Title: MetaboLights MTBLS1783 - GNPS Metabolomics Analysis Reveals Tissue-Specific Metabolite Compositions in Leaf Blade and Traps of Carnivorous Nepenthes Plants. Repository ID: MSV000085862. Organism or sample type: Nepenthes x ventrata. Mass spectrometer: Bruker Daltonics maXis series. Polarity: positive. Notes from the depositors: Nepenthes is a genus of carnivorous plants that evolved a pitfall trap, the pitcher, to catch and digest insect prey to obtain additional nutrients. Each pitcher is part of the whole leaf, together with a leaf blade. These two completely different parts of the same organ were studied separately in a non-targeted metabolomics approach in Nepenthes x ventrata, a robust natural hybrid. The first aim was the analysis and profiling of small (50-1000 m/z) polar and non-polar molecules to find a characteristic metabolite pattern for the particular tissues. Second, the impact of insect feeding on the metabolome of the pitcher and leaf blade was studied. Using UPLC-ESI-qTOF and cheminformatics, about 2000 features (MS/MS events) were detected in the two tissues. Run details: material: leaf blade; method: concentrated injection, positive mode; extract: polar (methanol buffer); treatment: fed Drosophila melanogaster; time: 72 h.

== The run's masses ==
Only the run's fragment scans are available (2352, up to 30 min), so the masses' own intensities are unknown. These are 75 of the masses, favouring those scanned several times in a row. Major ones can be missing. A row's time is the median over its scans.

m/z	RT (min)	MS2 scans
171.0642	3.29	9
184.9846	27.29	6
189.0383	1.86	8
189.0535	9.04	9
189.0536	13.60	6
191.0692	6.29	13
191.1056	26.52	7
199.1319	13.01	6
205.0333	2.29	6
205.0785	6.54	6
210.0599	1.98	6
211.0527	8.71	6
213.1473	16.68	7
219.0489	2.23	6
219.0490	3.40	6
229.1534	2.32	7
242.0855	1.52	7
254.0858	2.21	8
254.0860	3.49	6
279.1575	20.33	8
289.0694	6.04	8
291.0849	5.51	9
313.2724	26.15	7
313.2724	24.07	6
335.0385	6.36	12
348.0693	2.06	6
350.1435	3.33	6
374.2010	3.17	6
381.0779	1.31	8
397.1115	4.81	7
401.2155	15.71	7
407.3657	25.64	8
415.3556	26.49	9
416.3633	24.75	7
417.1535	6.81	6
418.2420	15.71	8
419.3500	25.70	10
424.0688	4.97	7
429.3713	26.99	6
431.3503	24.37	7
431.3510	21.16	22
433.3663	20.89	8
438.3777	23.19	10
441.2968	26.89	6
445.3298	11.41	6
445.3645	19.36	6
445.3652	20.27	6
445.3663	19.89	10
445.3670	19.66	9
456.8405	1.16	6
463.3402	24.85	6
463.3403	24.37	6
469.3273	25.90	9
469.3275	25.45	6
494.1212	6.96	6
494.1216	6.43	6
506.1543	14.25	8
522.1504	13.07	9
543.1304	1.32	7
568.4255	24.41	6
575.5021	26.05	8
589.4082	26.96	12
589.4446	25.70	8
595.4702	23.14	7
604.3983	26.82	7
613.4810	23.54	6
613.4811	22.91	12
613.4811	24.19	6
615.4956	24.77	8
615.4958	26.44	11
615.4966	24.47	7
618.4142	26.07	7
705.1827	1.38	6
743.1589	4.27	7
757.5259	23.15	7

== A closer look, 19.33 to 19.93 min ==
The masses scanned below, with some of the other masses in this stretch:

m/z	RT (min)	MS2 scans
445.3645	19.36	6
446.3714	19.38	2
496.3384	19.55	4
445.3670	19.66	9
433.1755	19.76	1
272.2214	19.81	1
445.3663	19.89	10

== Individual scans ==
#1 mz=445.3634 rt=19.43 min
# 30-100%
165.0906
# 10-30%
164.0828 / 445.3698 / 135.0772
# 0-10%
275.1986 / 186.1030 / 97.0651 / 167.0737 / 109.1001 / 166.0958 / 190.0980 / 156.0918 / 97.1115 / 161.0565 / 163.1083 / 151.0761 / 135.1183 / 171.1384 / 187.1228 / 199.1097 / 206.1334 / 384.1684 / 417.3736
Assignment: Composition C29H49O3+; not identified further. A better scan would help confirm this. (p = 0.93).
Peak assignments:
  445.3698 precursor
  417.3736 C28H49O2+
  171.1384 C10H19O2+
  165.0906 C10H13O2+
  164.0828 C10H12O2+•
  109.1001 C8H13+
  97.0651 C6H9O+

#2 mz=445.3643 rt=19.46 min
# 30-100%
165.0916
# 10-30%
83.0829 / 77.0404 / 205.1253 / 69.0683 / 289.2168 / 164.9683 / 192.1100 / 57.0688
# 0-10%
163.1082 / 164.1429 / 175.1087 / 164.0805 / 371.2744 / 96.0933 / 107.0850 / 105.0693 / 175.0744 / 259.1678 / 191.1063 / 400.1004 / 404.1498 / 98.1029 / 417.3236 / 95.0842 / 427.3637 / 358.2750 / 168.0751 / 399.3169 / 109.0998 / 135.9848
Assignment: Ion formula probably C29H49O3+. (p = 0.59). Class: Prenol lipids.
Peak assignments:
  289.2168 C19H29O2+
  259.1678 C17H23O2+
  191.1063 C12H15O2+
  175.0744 C11H11O2+
  165.0916 C10H13O2+
  107.0850 C8H11+
  105.0693 C8H9+
  57.0688 C4H9+

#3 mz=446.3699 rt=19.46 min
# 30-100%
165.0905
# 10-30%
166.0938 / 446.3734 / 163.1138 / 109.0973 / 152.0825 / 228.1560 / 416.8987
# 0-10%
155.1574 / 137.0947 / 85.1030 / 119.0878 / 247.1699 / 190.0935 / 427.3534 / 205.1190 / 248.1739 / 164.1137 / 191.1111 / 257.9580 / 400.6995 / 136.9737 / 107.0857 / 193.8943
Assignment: Ion formula probably C29H49O3+. The selected precursor is its M+1 isotope peak. (p = 0.56)

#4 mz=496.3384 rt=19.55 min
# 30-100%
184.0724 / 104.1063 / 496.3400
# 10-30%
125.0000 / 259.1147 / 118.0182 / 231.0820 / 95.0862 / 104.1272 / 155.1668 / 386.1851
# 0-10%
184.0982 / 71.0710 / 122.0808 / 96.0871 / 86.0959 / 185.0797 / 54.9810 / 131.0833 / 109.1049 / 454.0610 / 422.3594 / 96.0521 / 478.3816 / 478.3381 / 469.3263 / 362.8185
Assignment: [M+H]+ of LPC 16:0, C24H50NO7P (rule-based lipid annotation).
Peak assignments:
  496.3400 precursor
  469.3263 C23H50O7P+
  185.0797 C9H13O4+
  184.0724 C5H15NO4P+
  125.0000 C2H6O4P+
  122.0808 C4H12NO3+
  104.1063 C5H14NO+
  95.0862 C7H11+
  86.0959 C5H12N+

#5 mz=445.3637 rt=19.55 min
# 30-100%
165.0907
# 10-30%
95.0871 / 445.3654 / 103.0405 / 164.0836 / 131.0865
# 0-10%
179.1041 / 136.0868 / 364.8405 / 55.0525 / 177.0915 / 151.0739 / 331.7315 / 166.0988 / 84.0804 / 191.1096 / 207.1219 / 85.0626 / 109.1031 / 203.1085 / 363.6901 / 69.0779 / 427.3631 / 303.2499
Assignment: Ion formula probably C29H49O3+. A better scan would help confirm this. (p = 0.88).
Peak assignments:
  445.3654 precursor
  177.0915 C11H13O2+
  165.0907 C10H13O2+
  164.0836 C10H12O2+•

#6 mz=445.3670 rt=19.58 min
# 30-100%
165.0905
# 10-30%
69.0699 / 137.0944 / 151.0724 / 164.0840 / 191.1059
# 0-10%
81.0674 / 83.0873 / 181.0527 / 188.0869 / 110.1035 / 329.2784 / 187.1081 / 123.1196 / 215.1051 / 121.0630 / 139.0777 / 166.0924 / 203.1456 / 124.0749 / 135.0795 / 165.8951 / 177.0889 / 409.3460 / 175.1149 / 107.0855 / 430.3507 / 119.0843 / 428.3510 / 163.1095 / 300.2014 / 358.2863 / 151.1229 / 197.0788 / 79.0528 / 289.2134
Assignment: Ion formula probably C29H49O3+. (p = 0.59).
Peak assignments:
  409.3460 C29H45O+
  191.1059 C12H15O2+
  165.0905 C10H13O2+
  135.0795 C9H11O+
  107.0855 C8H11+
  69.0699 C5H9+

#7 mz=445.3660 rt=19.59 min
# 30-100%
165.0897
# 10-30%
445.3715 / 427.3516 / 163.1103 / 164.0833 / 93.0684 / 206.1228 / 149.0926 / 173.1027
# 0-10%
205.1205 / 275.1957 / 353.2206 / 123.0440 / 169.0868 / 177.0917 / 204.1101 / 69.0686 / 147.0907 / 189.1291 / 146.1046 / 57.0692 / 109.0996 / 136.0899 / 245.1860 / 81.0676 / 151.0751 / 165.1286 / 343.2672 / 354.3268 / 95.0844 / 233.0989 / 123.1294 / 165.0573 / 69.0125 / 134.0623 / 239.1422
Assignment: Composition C29H49O3+; not identified further.

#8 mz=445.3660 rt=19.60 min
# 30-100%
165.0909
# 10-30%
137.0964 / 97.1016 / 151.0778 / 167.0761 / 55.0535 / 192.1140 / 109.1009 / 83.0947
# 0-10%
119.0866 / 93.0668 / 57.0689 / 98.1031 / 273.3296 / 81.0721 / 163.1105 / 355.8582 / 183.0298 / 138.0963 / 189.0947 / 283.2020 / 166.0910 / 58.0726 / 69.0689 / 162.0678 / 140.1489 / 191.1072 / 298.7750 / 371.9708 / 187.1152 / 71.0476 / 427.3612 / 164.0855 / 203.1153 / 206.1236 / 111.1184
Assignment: C29H49O3+; most likely C29H48O3 as [M+H]+. No structure assigned. (p = 0.80). Class: Prenol lipids.
Peak assignments:
  192.1140 C12H16O2+•
  191.1072 C12H15O2+
  165.0909 C10H13O2+
  163.1105 C11H15O+
  137.0964 C9H13O+
  109.1009 C8H13+
  97.1016 C7H13+
  69.0689 C5H9+
  57.0689 C4H9+
  55.0535 C4H7+

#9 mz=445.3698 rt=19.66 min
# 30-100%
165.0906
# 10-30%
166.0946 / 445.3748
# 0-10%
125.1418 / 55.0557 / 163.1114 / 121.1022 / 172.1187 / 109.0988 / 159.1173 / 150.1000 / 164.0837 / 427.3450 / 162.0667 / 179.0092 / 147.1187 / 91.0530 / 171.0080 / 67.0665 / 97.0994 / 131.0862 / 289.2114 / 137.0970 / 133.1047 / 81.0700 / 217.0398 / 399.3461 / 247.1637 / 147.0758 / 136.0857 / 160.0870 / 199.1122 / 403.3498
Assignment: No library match. No formula scored well. By mass alone: 172.1187 C6H14N5O+, 163.1114 C11H15O+.

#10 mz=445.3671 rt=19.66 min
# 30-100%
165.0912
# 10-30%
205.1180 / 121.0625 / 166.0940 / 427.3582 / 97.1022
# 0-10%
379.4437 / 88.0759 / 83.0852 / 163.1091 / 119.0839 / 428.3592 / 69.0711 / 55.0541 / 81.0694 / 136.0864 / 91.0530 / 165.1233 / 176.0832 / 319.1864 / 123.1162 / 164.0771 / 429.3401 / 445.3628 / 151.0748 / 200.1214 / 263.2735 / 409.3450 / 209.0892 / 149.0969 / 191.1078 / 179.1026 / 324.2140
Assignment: Ion formula probably C29H49O3+. (p = 0.58).
Peak assignments:
  445.3628 precursor
  409.3450 C29H45O+
  263.2735 C19H35+
  165.0912 C10H13O2+
  151.0748 C9H11O2+
  123.1162 C9H15+
  83.0852 C6H11+
  81.0694 C6H9+
  55.0541 C4H7+

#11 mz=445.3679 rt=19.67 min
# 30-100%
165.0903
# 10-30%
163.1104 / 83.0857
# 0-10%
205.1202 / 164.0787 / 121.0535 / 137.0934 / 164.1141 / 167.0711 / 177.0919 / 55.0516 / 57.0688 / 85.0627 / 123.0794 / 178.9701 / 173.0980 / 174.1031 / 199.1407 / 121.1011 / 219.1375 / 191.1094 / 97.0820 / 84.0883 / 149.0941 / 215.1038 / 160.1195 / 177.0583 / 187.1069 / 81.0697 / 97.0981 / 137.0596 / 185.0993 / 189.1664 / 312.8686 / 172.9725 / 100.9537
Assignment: Composition C29H49O3+; not identified further. A better scan would help confirm this. (p = 0.93).
Peak assignments:
  219.1375 C14H19O2+
  165.0903 C10H13O2+
  137.0596 C8H9O2+
  123.0794 C8H11O+
  121.1011 C9H13+
  83.0857 C6H11+
  81.0697 C6H9+
  57.0688 C4H9+

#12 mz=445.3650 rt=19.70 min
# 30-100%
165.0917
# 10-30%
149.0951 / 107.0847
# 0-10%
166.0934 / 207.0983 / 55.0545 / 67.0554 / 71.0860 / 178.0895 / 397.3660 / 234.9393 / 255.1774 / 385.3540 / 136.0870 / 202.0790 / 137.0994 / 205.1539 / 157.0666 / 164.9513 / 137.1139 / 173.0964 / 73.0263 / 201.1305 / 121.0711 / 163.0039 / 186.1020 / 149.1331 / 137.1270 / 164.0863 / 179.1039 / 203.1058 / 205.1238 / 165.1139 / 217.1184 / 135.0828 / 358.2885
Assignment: C29H49O3+; most likely C29H48O3 as [M+H]+. No structure assigned. (p = 0.75).
Peak assignments:
  203.1058 C13H15O2+
  173.0964 C12H13O+
  165.0917 C10H13O2+
  149.1331 C11H17+
  149.0951 C10H13O+
  107.0847 C8H11+
  71.0860 C5H11+
  55.0545 C4H7+

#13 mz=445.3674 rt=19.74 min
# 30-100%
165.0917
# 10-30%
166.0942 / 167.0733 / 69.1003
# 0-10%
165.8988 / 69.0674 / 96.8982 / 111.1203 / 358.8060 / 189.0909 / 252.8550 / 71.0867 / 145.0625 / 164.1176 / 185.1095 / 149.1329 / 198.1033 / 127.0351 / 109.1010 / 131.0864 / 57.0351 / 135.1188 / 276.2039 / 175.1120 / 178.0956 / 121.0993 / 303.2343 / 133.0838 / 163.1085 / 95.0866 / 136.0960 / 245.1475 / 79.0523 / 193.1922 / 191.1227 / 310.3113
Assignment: Composition C29H49O3+; not identified further. A better scan would help confirm this.

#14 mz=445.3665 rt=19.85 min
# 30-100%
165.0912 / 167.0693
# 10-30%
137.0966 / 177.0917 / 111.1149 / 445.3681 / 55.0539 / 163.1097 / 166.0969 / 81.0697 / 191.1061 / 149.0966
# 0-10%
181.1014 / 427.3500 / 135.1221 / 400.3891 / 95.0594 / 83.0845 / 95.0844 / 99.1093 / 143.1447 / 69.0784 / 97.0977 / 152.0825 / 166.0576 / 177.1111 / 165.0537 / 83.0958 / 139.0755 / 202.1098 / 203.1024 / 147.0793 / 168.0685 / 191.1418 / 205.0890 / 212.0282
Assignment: Ion formula probably C29H49O3+. (p = 0.83). Class: Prenol lipids.
Peak assignments:
  445.3681 precursor
  191.1418 C13H19O+
  191.1061 C12H15O2+
  181.1014 C14H13+
  167.0693 C9H11O3+
  165.0912 C10H13O2+
  165.0537 C9H9O3+
  149.0966 C10H13O+
  147.0793 C10H11O+
  139.0755 C8H11O2+
  137.0966 C9H13O+
  95.0844 C7H11+
  83.0845 C6H11+
  81.0697 C6H9+
  55.0539 C4H7+

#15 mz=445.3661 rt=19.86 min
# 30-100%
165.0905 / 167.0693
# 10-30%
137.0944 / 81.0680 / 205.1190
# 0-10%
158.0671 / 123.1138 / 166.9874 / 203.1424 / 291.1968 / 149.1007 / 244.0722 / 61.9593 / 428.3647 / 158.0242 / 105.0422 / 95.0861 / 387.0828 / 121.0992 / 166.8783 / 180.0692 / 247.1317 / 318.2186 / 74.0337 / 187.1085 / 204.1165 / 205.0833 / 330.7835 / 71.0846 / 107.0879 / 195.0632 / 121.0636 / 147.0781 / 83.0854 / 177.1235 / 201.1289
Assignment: C29H49O3+; most likely C29H48O3 as [M+H]+. No structure assigned. (p = 0.79).
Peak assignments:
  247.1317 C15H19O3+
  203.1424 C14H19O+
  167.0693 C9H11O3+
  165.0905 C10H13O2+
  121.0636 C8H9O+
  95.0861 C7H11+
  83.0854 C6H11+
  71.0846 C5H11+

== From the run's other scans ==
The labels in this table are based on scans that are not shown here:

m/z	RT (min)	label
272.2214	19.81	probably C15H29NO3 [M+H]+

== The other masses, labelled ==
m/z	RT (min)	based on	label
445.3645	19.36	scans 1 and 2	probably C29H49O3+
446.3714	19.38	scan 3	perhaps an isotope peak of C29H49O3+
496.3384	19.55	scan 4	LPC 16:0, C24H50NO7P [M+H]+
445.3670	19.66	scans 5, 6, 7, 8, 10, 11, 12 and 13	probably C29H48O3 [M+H]+
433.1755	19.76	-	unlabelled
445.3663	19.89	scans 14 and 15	probably C29H48O3 [M+H]+